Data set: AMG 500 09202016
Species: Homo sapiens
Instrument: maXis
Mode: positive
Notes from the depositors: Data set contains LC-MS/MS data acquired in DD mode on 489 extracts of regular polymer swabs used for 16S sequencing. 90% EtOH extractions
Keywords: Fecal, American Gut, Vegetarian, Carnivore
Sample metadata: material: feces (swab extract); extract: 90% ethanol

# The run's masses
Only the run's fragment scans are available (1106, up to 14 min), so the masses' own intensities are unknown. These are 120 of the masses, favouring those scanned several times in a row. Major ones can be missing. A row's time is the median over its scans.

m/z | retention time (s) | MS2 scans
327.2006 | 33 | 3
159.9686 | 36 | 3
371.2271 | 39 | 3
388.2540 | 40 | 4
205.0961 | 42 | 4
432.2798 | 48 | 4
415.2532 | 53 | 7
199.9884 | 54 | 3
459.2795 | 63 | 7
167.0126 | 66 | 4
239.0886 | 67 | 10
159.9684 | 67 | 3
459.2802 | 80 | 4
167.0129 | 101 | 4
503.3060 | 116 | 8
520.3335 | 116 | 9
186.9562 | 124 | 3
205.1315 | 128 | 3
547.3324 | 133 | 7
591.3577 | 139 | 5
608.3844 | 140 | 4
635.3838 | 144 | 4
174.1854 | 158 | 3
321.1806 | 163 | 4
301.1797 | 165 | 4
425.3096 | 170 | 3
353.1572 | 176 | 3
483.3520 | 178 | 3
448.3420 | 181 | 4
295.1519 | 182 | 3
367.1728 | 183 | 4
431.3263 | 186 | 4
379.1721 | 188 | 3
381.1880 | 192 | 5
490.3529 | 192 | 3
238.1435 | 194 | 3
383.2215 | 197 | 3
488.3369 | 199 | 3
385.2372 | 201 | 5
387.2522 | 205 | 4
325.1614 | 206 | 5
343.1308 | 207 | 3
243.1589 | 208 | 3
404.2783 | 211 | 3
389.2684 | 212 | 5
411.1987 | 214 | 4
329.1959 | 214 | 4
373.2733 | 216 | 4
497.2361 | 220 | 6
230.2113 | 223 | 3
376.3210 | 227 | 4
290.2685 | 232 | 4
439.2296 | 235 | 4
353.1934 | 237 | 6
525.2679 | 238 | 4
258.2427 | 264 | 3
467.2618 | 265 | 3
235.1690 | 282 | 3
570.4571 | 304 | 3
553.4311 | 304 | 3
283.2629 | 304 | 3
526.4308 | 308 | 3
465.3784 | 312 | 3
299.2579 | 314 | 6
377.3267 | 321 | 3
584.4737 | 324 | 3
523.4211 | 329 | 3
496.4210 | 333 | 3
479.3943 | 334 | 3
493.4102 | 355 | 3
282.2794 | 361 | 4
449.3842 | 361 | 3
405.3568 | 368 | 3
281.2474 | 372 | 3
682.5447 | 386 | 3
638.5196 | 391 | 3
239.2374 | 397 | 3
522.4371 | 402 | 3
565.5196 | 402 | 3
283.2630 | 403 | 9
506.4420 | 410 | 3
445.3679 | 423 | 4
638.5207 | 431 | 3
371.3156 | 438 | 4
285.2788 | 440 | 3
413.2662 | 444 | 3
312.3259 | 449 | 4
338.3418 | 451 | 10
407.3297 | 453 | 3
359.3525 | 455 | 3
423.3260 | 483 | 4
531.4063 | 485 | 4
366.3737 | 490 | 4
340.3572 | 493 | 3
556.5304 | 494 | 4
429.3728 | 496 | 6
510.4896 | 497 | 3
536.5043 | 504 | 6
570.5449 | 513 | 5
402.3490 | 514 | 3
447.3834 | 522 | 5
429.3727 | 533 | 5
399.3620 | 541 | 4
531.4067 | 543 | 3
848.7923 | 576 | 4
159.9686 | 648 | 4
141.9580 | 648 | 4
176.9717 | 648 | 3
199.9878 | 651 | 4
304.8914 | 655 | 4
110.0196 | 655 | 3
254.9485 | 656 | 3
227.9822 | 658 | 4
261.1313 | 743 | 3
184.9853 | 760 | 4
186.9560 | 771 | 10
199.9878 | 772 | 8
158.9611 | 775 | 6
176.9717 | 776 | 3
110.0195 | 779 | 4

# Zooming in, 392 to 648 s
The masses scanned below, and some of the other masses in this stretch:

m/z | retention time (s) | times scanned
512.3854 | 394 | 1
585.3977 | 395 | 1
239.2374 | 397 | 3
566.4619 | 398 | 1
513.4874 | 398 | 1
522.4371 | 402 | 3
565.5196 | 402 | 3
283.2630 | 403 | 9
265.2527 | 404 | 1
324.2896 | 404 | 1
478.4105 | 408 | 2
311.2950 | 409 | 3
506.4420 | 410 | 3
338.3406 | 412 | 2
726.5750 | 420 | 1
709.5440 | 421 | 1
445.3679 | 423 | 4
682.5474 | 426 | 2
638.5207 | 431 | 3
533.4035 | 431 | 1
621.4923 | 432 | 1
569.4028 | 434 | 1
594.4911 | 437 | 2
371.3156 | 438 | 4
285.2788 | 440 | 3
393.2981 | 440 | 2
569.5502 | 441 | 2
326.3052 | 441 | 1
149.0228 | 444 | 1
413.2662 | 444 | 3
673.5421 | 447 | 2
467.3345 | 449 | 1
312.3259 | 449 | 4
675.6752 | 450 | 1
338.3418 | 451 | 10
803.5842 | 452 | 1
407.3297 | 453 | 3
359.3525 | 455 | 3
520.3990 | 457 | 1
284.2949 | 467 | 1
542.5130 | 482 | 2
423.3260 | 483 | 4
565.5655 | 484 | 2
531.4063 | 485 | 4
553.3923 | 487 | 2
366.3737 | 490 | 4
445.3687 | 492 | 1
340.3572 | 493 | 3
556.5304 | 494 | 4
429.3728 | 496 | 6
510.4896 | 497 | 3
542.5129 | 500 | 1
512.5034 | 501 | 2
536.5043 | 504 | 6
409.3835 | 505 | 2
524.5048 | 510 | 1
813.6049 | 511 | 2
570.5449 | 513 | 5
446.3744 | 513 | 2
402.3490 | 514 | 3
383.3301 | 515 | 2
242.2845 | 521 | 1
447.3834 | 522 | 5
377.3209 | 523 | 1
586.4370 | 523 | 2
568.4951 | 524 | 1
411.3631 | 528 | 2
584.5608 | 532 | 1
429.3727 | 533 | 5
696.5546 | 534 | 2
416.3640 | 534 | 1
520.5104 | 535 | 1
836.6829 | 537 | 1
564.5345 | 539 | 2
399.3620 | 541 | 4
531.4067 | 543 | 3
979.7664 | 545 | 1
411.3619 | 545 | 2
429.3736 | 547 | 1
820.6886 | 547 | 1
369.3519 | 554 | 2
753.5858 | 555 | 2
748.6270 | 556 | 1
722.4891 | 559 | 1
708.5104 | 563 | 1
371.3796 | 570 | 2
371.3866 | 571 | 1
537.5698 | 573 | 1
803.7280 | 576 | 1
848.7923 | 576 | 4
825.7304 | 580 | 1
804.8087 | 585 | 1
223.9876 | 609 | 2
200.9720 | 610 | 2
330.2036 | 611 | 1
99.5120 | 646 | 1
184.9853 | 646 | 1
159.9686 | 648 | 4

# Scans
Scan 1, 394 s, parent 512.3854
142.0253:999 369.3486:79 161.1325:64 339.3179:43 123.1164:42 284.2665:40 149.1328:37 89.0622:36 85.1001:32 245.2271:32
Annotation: Ion formula C29H55NO4P+; adduct and structure open. (p = 0.93). Class: Steroids and steroid derivatives.
Assigned peaks: 123.1164 C9H15+; 161.1325 C12H17+

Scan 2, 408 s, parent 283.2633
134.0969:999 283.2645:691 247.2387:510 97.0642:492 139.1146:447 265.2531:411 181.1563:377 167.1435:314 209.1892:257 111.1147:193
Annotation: Ion formula C18H35O2+; adduct and structure open.

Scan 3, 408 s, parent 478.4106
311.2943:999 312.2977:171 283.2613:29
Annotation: Ion formula C26H56NO6+; adduct and structure open. Much of the strong signal is not assigned to this ion.

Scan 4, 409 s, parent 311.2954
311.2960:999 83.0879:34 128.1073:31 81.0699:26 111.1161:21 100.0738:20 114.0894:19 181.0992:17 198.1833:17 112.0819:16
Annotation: Ion formula C20H39O2+; adduct and structure open. This scan alone may not settle the call.

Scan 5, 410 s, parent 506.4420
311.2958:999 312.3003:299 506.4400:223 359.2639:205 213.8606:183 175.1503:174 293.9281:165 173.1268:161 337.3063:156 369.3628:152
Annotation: Unknown.

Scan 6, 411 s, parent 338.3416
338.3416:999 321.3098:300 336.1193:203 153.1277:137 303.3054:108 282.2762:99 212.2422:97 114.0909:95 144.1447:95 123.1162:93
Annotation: Ion formula C22H44NO+; adduct and structure open.

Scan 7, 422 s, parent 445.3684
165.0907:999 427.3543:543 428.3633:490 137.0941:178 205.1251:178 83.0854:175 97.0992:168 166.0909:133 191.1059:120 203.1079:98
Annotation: Ion formula C29H49O3+; adduct and structure open. This scan alone may not settle the call. (p = 0.95).
Assigned peaks: 83.0854 C6H11+; 165.0907 C10H13O2+; 191.1059 C12H15O2+; 427.3543 C29H47O2+ (H2O lost); 428.3633 C29H48O2+•

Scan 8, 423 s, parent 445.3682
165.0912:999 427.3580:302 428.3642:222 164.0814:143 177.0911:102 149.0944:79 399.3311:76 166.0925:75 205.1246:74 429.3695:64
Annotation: Ion C29H49O3+, likely [M+H]+ of C29H48O3; structure open. (p = 0.81). Class: Prenol lipids.
Ranked candidates for C29H48O3 [M+H]+: Cc1c(C)c2c(c(C)c1O)CC(=O)C(C)(CCCC(C)CCCC(C)CCCC(C)C)O2 4%; Cc1c(C)c2c(c(C)c1O)CCC(C)(CCCC(C)CCCC(C)CCCC(C)C=O)O2 (in silico) 3%; Cc1c(C)c2c(c(C)c1O)CCC(C)(CCCC(C)CCCC(C)CCCC1(C)CO1)O2 (in silico) 3%; not listed 90%
Assigned peaks: 165.0912 C10H13O2+; 177.0911 C11H13O2+; 427.3580 C29H47O2+ (H2O lost); 428.3642 C29H48O2+•

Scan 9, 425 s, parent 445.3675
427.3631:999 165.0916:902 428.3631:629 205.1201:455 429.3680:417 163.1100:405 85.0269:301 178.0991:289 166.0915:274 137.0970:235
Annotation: Best ion formula, uncertain: C29H49O3+. Much of the strong signal is not assigned to this ion.

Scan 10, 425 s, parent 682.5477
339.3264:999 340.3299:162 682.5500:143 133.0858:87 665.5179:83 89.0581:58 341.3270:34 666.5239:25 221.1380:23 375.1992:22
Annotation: Ion C36H76NO10+, likely [M+NH4]+ of C36H72O10; structure open. (p = 0.87).
Ranked candidates for C36H72O10 [M+NH4]+: CCCCCCCCCCCCCCCCCCCC(=O)OCCOCCOCCOCCOCCOCCOCCOCCO (in silico) 18%; CCCCCCCCC=CCCCCCCCCOCCOCCOCCOCCOCCOCCOCCOCCOCCO 5%; not listed 77%
Assigned peaks: 339.3264 C22H43O2+; 665.5179 C36H73O10+ (NH3 lost); 682.5500 precursor

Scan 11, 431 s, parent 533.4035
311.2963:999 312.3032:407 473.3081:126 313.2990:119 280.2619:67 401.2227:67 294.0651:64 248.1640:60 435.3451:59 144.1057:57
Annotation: Best ion formula, uncertain: C29H57O8+.

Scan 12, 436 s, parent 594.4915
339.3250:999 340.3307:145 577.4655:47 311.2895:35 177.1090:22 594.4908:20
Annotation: Ion C32H68NO8+, likely [M+NH4]+ of C32H64O8; structure open. Much of the strong signal is not assigned to this ion.

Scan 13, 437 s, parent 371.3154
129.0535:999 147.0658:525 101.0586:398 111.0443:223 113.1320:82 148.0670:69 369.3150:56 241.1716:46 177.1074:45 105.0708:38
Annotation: Likely Di(2-ethylhexyl) adipate, CCCCC(CC)COC(=O)CCCCC(=O)OCC(CC)CCCC (C22H42O4, [M+H]+). (p = 0.81). Class: Fatty Acyls. This scan alone may not settle the call.
Ranked candidates for C22H42O4 [M+H]+: Di(2-ethylhexyl) adipate, CCCCC(CC)COC(=O)CCCCC(=O)OCC(CC)CCCC 81%; not listed 19%
Assigned peaks: 101.0586 C5H9O2+; 111.0443 C6H7O2+; 113.1320 C8H17+; 129.0535 C6H9O3+; 147.0658 C6H11O4+

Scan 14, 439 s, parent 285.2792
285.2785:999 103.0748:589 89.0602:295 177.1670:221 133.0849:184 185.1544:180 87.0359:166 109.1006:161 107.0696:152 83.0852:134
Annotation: Ion C18H37O2+, likely [M+H]+ of C18H36O2; structure open.

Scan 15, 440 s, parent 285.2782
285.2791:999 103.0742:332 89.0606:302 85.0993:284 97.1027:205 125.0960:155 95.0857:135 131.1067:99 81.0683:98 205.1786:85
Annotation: Ion formula C18H37O2+; adduct and structure open.

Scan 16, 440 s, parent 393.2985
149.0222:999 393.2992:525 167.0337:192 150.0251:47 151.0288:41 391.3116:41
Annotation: Elutes with scan 13, and the two masses fit one molecule, C22H42O4, as [M+H]+ there and [M+Na]+ here. Without that clue: Ion C24H41O4+, likely [M+H]+ of C24H40O4; structure open. This scan alone may not settle the call. (p = 0.71).
Assigned peaks: 149.0222 C8H5O3+; 167.0337 C8H7O4+; 393.2992 precursor

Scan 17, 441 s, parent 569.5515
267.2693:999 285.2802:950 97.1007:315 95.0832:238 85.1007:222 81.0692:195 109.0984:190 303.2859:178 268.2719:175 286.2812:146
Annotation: Appears at about the same time as scan 14, and together they fit one molecule, C18H36O2, as [M+H]+ there and [2M+H]+ here. The ion is then C36H73O4+.

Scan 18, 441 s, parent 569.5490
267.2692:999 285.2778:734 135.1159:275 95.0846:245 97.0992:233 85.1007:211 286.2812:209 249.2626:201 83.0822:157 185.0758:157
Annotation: Appears at about the same time as scan 14, and together they fit one molecule, C18H36O2, as [M+H]+ there and [2M+H]+ here. The ion is then C36H73O4+.
Assigned peaks: 85.1007 C6H13+; 95.0846 C7H11+; 135.1159 C10H15+; 267.2692 C18H35O+; 285.2778 C18H37O2+

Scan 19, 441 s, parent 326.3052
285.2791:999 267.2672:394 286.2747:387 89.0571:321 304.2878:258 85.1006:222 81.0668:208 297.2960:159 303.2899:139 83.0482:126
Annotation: Ion formula C20H40NO2+; adduct and structure open. (p = 0.99).
Assigned peaks: 83.0482 C5H7O+; 85.1006 C6H13+; 267.2672 C18H35O+ (C2H5NO lost); 285.2791 C18H37O2+ (C2H3N lost); 286.2747 C17H36NO2+ (C3H4 lost)

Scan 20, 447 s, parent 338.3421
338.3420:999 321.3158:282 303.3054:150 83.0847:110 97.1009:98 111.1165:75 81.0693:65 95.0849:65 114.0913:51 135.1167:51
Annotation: [M+H]+ of FA 22:1 amide, C22H43NO; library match, given at the level the spectrum supports. The chain is known only by its carbons and double bonds. Class: fatty acid amide.
Assigned peaks: 81.0693 C6H9+; 83.0847 C6H11+; 95.0849 C7H11+; 97.1009 C7H13+; 111.1165 C8H15+; 114.0913 C6H12NO+; 135.1167 C10H15+; 303.3054 C22H39+ (H2O + NH3 lost); 321.3158 C22H41O+ (NH3 lost); 338.3420 precursor

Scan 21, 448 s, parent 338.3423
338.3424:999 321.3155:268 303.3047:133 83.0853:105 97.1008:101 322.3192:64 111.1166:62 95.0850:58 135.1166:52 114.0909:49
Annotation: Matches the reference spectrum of FA 22:1 amide: C22H43NO, ion [M+H]+. Compound class: fatty acid amide.
Assigned peaks: 83.0853 C6H11+; 95.0850 C7H11+; 97.1008 C7H13+; 111.1166 C8H15+; 114.0909 C6H12NO+; 135.1166 C10H15+; 303.3047 C22H39+ (H2O + NH3 lost); 321.3155 C22H41O+ (NH3 lost); 338.3424 precursor

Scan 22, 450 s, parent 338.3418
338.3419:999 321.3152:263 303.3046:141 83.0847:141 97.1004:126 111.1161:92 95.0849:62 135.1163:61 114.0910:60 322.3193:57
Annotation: Lipid FA 22:1 amide (C22H43NO, [M+H]+), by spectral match. Double-bond position and branching are not determined. Class: fatty acid amide.
Assigned peaks: 83.0847 C6H11+; 95.0849 C7H11+; 97.1004 C7H13+; 111.1161 C8H15+; 114.0910 C6H12NO+; 135.1163 C10H15+; 303.3046 C22H39+ (H2O + NH3 lost); 321.3152 C22H41O+ (NH3 lost); 338.3419 precursor

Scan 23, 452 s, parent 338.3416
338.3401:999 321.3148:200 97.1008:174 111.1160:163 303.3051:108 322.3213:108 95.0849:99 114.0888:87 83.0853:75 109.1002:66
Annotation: Ion C22H44NO+, likely [M+H]+ of C22H43NO; structure open. (p = 0.95). Class: Fatty Acyls.
Assigned peaks: 83.0853 C6H11+; 95.0849 C7H11+; 97.1008 C7H13+; 109.1002 C8H13+; 111.1160 C8H15+; 303.3051 C22H39+ (H2O + NH3 lost); 321.3148 C22H41O+ (NH3 lost); 338.3401 precursor

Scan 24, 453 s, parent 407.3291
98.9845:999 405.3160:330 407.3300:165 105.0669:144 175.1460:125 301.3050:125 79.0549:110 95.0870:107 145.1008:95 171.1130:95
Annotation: By mass alone: 145.1008 C11H13+, 79.0549 C6H7+.

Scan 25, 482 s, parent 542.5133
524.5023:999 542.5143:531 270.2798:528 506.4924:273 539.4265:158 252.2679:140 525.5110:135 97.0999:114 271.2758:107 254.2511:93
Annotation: Ion C33H68NO4+, likely [M+H]+ of C33H67NO4; structure open. (p = 0.90).
Assigned peaks: 252.2679 C17H34N+; 270.2798 C17H36NO+; 506.4924 C33H64NO2+ (2 H2O lost); 524.5023 C33H66NO3+ (H2O lost); 542.5143 precursor

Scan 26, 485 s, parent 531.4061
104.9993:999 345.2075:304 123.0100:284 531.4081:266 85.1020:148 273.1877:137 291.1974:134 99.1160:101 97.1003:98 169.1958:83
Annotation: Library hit: CCCCCCCCCCCCOC(=O)CCSCCC(=O)OCCCCCCC(O)CCCCC; C30H58O5S; [M+H]+. Chain isomers are possible. (Organic acids and derivatives > Carboxylic acids and derivatives).
Assigned peaks: 85.1020 C6H13+; 97.1003 C7H13+; 99.1160 C7H15+; 123.0100 C3H7O3S+; 273.1877 C15H29O2S+; 291.1974 C15H31O3S+; 345.2075 C18H33O4S+; 531.4081 precursor

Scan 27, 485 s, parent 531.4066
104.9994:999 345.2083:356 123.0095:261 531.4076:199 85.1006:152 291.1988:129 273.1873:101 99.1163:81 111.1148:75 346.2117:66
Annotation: [M+H]+ of C30H58O5S; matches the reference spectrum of CCCCCCCCCCCCOC(=O)CCSCCC(=O)OCCCCCCC(O)CCCCC. Chain isomers are possible. Belongs to Carboxylic acids and derivatives.
Assigned peaks: 85.1006 C6H13+; 99.1163 C7H15+; 104.9994 C3H5O2S+; 273.1873 C15H29O2S+; 291.1988 C15H31O3S+; 345.2083 C18H33O4S+; 531.4076 precursor

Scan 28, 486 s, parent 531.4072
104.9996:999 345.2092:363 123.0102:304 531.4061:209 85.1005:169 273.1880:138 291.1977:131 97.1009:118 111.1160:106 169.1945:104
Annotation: C30H58O5S, [M+H]+, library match (level 2). SMILES C(CCCCCCCCCCC)OC(=O)CCSCCC(=O)OCCCCCCC(O)CCCCC The spectrum does not place double bonds or branches. Compound class: Organic acids and derivatives / Carboxylic acids and derivatives.
Assigned peaks: 85.1005 C6H13+; 97.1009 C7H13+; 104.9996 C3H5O2S+; 111.1160 C8H15+; 123.0102 C3H7O3S+; 169.1945 C12H25+; 273.1880 C15H29O2S+; 291.1977 C15H31O3S+; 345.2092 C18H33O4S+; 531.4061 precursor

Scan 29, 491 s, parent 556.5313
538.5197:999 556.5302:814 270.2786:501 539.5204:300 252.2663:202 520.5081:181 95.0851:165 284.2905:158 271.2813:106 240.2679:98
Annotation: Ion C34H70NO4+, likely [M+H]+ of C34H69NO4; structure open. (p = 0.94). Class: Sphingolipids.
Assigned peaks: 95.0851 C7H11+; 240.2679 C16H34N+; 270.2786 C17H36NO+; 520.5081 C34H66NO2+ (2 H2O lost); 538.5197 C34H68NO3+ (H2O lost); 556.5302 precursor

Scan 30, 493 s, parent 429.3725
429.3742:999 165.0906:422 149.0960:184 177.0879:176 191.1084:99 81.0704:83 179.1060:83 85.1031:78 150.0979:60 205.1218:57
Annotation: Ion formula C29H49O2+; adduct and structure open. (p = 0.99).
Assigned peaks: 81.0704 C6H9+; 149.0960 C10H13O+; 165.0906 C10H13O2+; 179.1060 C11H15O2+; 205.1218 C13H17O2+; 429.3742 precursor

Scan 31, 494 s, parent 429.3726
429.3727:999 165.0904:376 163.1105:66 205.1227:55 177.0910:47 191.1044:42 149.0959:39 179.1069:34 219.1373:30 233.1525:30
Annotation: Ion formula C29H49O2+; adduct and structure open. (p = 0.99). Class: Prenol lipids.
Ranked candidates: Cc1c(C)c2c(c(C)c1O)C=CC(C)(CCCC(C)CCCC(C)CCCC(C)C)O2 as [M+H]+ 12%; Tocopherylquinone, CC1=C(C)C(=O)C(CCC(C)(O)CCCC(C)CCCC(C)CCCC(C)C)=C(C)C1=O as [M+H-H2O]+ 9%; Cc1c(C)c2c(c(C)c1O)CCC(C)(CCCC(C)CCCC(C)CCCC(C)(C)O)O2 as [M+H-H2O]+ 4%; 13-hydroxy-alpha-tocopherol, Cc1c(C)c2c(c(C)c1O)CCC(C)(CCCC(C)CCCC(C)CCCC(C)CO)O2 as [M+H-H2O]+ 3%; not listed 72%
Assigned peaks: 149.0959 C10H13O+; 165.0904 C10H13O2+; 177.0910 C11H13O2+; 179.1069 C11H15O2+; 205.1227 C13H17O2+; 219.1373 C14H19O2+; 233.1525 C15H21O2+; 429.3727 precursor

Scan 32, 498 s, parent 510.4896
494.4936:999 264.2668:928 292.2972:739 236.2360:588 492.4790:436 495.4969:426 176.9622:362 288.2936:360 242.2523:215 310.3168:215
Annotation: Lipid: Cer 32:1;O2 (C32H63NO3, [M+H]+).
Assigned peaks: 236.2360 C16H30N+; 264.2668 C18H34N+; 492.4790 C32H62NO2+ (H2O lost)

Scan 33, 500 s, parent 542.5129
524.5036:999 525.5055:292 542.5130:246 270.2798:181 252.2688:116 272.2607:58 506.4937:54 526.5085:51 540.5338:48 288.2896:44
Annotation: Ion C33H68NO4+, likely [M+H]+ of C33H67NO4; structure open. (p = 0.99). Class: Sphingolipids.
Assigned peaks: 252.2688 C17H34N+; 270.2798 C17H36NO+; 288.2896 C17H38NO2+; 506.4937 C33H64NO2+ (2 H2O lost); 524.5036 C33H66NO3+ (H2O lost); 542.5130 precursor

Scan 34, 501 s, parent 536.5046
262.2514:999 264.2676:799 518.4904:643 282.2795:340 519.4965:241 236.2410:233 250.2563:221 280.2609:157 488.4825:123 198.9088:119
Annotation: Level 3: Cer 34:2;O2 | C34H65NO3 | [M+H]+.
Assigned peaks: 262.2514 C18H32N+; 264.2676 C18H34N+; 282.2795 C18H36NO+; 488.4825 C33H62NO+ (CH4O2 lost); 518.4904 C34H64NO2+ (H2O lost)

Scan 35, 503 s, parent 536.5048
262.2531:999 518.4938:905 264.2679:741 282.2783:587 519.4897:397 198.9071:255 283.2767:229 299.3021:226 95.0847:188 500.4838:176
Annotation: Cer 34:2;O2, C34H65NO3, [M+H]+; ceramide by its class-specific fragments.
Assigned peaks: 95.0847 C7H11+; 262.2531 C18H32N+; 264.2679 C18H34N+; 282.2783 C18H36NO+; 500.4838 C34H62NO+ (2 H2O lost); 518.4938 C34H64NO2+ (H2O lost)

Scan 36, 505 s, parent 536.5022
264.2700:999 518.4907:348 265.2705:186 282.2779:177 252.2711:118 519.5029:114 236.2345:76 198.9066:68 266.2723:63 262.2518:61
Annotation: Level 3: Cer 18:1;O2/16:1 | C34H65NO3 | [M+H]+. Double-bond positions are not determined.
Assigned peaks: 262.2518 C18H32N+; 282.2779 C18H36NO+; 518.4907 C34H64NO2+ (H2O lost)

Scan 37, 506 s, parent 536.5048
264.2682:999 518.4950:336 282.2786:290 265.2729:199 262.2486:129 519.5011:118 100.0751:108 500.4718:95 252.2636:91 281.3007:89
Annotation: Fragments are those of a ceramide. Mass fits Cer 18:1;O2/16:1, C34H65NO3, as [M+H]+.
Assigned peaks: 100.0751 C5H10NO+; 264.2682 C18H34N+; 282.2786 C18H36NO+; 518.4950 C34H64NO2+ (H2O lost)

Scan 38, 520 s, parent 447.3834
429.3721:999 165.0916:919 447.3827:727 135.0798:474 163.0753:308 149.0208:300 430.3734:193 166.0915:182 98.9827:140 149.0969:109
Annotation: Ion C29H51O3+, likely [M+H]+ of C29H50O3; structure open. (p = 0.91). Class: Prenol lipids.
Ranked candidates for C29H50O3 [M+H]+: Tocopherylquinone, CC1=C(C)C(=O)C(CCC(C)(O)CCCC(C)CCCC(C)CCCC(C)C)=C(C)C1=O 49%; CC1=C(C)C2(O)OC(C)(CCCC(C)CCCC(C)CCCC(C)C)CCC2=C(C)C1=O 8%; Cc1c(O)c(C)c2c(c1CO)OC(C)(CCCC(C)CCCC(C)CCCC(C)C)CC2 7%; CC1=C(C)C(=O)C2(CCC(C)CCCC(C)CCCC(C)CCCC(C)C)OC2(C)C1=O 4%; CC1=C(C)C2=C(CCC(C)(CCCC(C)CCCC(C)CCCC(C)C)O2)C(C)(O)C1=O 3%; not listed 29%
Assigned peaks: 135.0798 C9H11O+; 163.0753 C10H11O2+; 165.0916 C10H13O2+; 429.3721 C29H49O2+ (H2O lost); 447.3827 precursor

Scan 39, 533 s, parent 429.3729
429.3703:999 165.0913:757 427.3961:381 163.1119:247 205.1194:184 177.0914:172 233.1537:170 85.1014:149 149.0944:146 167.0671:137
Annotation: Ion formula C29H49O2+; adduct and structure open. (p = 0.96).
Assigned peaks: 85.1014 C6H13+; 163.1119 C11H15O+; 165.0913 C10H13O2+; 177.0914 C11H13O2+; 233.1537 C15H21O2+; 429.3703 precursor

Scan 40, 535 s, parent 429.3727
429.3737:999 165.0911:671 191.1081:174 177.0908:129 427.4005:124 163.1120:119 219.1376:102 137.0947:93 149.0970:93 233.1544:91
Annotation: Ion formula C29H49O2+; adduct and structure open. (p = 0.99).
Assigned peaks: 163.1120 C11H15O+; 165.0911 C10H13O2+; 177.0908 C11H13O2+; 219.1376 C14H19O2+; 233.1544 C15H21O2+; 429.3737 precursor

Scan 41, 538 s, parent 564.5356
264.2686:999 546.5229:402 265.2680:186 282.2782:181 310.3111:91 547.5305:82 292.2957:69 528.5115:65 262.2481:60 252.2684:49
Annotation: The fragments point to ceramide: Cer 18:1;O2/18:1, C36H69NO3, [M+H]+. Double-bond positions are not determined.
Assigned peaks: 252.2684 C17H34N+; 264.2686 C18H34N+; 282.2782 C18H36NO+; 310.3111 C20H40NO+; 528.5115 C36H66NO+ (2 H2O lost); 546.5229 C36H68NO2+ (H2O lost)

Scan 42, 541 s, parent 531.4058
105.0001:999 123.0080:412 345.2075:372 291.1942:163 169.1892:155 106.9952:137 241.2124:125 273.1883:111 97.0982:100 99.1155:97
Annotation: Ion C30H59O5S+, likely [M+H]+ of C30H58O5S; structure open. (p = 0.94). Class: Carboxylic acids and derivatives.
Ranked candidates for C30H58O5S [M+H]+: Didodecyl 3,3'-sulphinylbispropionate, CCCCCCCCCCCCOC(=O)CC[S+]([O-])CCC(=O)OCCCCCCCCCCCC 21%; CCCCCCCCCCCCOC(=O)CCSCCC(=O)OCCCCCCC(O)CCCCC 12%; not listed 67%
Assigned peaks: 105.0001 C3H5O2S+; 273.1883 C15H29O2S+; 291.1942 C18H27O3+; 345.2075 C18H33O4S+

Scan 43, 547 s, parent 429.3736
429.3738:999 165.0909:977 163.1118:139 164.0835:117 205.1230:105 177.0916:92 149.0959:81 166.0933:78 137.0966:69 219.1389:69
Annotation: Ion formula C29H49O2+; adduct and structure open. (p = 0.96). Class: Prenol lipids.
Assigned peaks: 137.0966 C9H13O+; 149.0959 C10H13O+; 163.1118 C11H15O+; 164.0835 C10H12O2+•; 165.0909 C10H13O2+; 177.0916 C11H13O2+; 205.1230 C13H17O2+; 219.1389 C14H19O2+; 429.3738 precursor

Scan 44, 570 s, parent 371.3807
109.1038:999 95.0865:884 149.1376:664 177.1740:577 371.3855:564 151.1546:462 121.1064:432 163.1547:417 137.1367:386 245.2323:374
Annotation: By mass alone: 163.1547 C6H19N4O+.

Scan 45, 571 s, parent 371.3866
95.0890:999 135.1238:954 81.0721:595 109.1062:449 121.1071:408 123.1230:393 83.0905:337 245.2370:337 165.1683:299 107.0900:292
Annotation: No confident match or formula.

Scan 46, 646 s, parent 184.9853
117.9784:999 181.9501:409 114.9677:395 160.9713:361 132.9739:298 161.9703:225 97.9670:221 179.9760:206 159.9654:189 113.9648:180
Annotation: Reads as inorganic or metal-containing ion. (p = 0.65)

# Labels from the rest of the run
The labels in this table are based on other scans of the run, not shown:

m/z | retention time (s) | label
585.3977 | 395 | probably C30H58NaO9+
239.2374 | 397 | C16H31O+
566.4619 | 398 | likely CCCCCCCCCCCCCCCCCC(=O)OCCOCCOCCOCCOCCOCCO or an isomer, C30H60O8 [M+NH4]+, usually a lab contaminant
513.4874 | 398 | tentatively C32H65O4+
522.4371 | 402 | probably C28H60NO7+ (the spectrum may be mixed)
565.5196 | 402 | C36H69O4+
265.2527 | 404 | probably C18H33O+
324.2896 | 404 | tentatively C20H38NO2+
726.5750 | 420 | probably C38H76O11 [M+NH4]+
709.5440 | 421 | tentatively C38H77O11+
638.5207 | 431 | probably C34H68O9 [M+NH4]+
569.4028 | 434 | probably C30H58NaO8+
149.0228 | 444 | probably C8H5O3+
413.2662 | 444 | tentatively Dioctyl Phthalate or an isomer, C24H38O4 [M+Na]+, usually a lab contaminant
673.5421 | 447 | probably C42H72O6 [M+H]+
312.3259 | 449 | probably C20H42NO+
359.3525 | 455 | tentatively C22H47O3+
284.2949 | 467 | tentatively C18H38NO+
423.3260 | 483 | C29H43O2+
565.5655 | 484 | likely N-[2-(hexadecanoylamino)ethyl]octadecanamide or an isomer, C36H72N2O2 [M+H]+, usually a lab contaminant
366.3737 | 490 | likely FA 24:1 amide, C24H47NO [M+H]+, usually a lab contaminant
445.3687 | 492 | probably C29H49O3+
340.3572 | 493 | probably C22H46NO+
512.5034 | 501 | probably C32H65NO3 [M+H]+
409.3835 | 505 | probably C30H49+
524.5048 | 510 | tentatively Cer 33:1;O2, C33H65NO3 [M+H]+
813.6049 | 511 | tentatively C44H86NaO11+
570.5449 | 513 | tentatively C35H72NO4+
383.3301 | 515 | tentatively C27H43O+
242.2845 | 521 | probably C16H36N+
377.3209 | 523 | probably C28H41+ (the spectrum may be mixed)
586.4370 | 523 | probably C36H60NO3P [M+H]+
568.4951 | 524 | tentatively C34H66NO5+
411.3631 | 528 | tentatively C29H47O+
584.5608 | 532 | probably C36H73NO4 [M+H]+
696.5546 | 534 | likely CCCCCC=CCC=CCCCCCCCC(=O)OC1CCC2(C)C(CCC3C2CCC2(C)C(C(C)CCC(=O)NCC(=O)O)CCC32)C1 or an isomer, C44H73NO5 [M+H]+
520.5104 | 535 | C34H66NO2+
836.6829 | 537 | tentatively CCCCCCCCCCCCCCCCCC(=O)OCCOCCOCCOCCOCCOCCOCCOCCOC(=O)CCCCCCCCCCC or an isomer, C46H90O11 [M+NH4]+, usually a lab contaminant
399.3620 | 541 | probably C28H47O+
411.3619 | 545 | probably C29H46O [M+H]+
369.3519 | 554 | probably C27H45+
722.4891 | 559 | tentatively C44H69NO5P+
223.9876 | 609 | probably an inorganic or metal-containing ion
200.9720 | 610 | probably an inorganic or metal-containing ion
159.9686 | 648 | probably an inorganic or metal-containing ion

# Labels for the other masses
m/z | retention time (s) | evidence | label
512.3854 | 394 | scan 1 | C29H55NO4P+
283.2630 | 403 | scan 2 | probably C18H35O2+
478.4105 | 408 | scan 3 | probably C26H56NO6+ (the spectrum may be mixed)
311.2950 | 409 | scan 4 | probably C20H39O2+
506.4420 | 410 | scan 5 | unassigned
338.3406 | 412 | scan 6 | probably C22H44NO+
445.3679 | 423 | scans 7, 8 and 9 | probably C29H48O3 [M+H]+
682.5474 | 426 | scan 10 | probably C36H72O10 [M+NH4]+
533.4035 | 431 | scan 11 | tentatively C29H57O8+
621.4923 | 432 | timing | probably [M+H]+ of the molecule that gives 638.5207 (C34H68O9)
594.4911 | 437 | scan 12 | probably C32H64O8 [M+NH4]+ (the spectrum may be mixed)
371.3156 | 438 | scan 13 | likely Di(2-ethylhexyl) adipate, C22H42O4 [M+H]+, usually a lab contaminant
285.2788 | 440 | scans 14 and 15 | probably C18H36O2 [M+H]+
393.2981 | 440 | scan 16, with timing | probably C24H40O4 [M+H]+, though it may just be [M+Na]+ of the molecule that gives 371.3156 (likely Di(2-ethylhexyl) adipate), usually a lab contaminant
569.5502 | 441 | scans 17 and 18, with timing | probably [2M+H]+ of the molecule that gives 285.2788 (C18H36O2)
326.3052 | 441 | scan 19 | C20H40NO2+
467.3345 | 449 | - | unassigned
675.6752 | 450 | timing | probably [2M+H]+ of the molecule that gives 338.3418 (putatively FA 22:1 amide), usually a lab contaminant
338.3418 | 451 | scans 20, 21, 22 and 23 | putatively FA 22:1 amide, C22H43NO [M+H]+, usually a lab contaminant
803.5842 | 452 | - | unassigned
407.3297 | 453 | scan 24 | unassigned
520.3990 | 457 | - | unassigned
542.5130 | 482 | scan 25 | probably C33H67NO4 [M+H]+
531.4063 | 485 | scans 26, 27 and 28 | putatively CCCCCCCCCCCCOC(=O)CCSCCC(=O)OCCCCCCC(O)CCCCC or an isomer, C30H58O5S [M+H]+, usually a lab contaminant
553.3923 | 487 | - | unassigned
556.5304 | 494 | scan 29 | probably C34H69NO4 [M+H]+
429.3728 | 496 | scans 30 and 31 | C29H49O2+
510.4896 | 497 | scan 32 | Cer 32:1;O2, C32H63NO3 [M+H]+
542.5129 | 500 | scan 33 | probably C33H67NO4 [M+H]+
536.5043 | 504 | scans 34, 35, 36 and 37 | Cer 34:2;O2, C34H65NO3 [M+H]+
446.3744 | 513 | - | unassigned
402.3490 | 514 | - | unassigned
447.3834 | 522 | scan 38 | probably C29H50O3 [M+H]+
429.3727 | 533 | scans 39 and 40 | C29H49O2+
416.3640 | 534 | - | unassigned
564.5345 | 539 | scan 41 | Cer 18:1;O2/18:1, C36H69NO3 [M+H]+
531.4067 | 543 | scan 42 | probably C30H58O5S [M+H]+
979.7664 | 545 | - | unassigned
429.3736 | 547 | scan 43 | C29H49O2+
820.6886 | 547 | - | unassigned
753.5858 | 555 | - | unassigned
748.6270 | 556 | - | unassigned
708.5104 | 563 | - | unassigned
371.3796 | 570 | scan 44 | unassigned
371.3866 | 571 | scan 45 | unassigned
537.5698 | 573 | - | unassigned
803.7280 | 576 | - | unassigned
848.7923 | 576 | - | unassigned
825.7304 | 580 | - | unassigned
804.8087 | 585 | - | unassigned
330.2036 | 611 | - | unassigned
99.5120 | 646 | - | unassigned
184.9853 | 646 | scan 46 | probably an inorganic or metal-containing ion

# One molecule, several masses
- At 431 s, 2 masses probably come from one molecule, C34H68O9: 638.5207 [M+NH4]+ and 621.4923 [M+H]+.
- At 440 s, 2 masses probably come from one molecule, C18H36O2: 285.2788 [M+H]+ and 569.5502 [2M+H]+.
- At 451 s, 2 masses probably come from one molecule, putatively FA 22:1 amide (C22H43NO), usually a lab contaminant: 338.3418 [M+H]+ and 675.6752 [2M+H]+.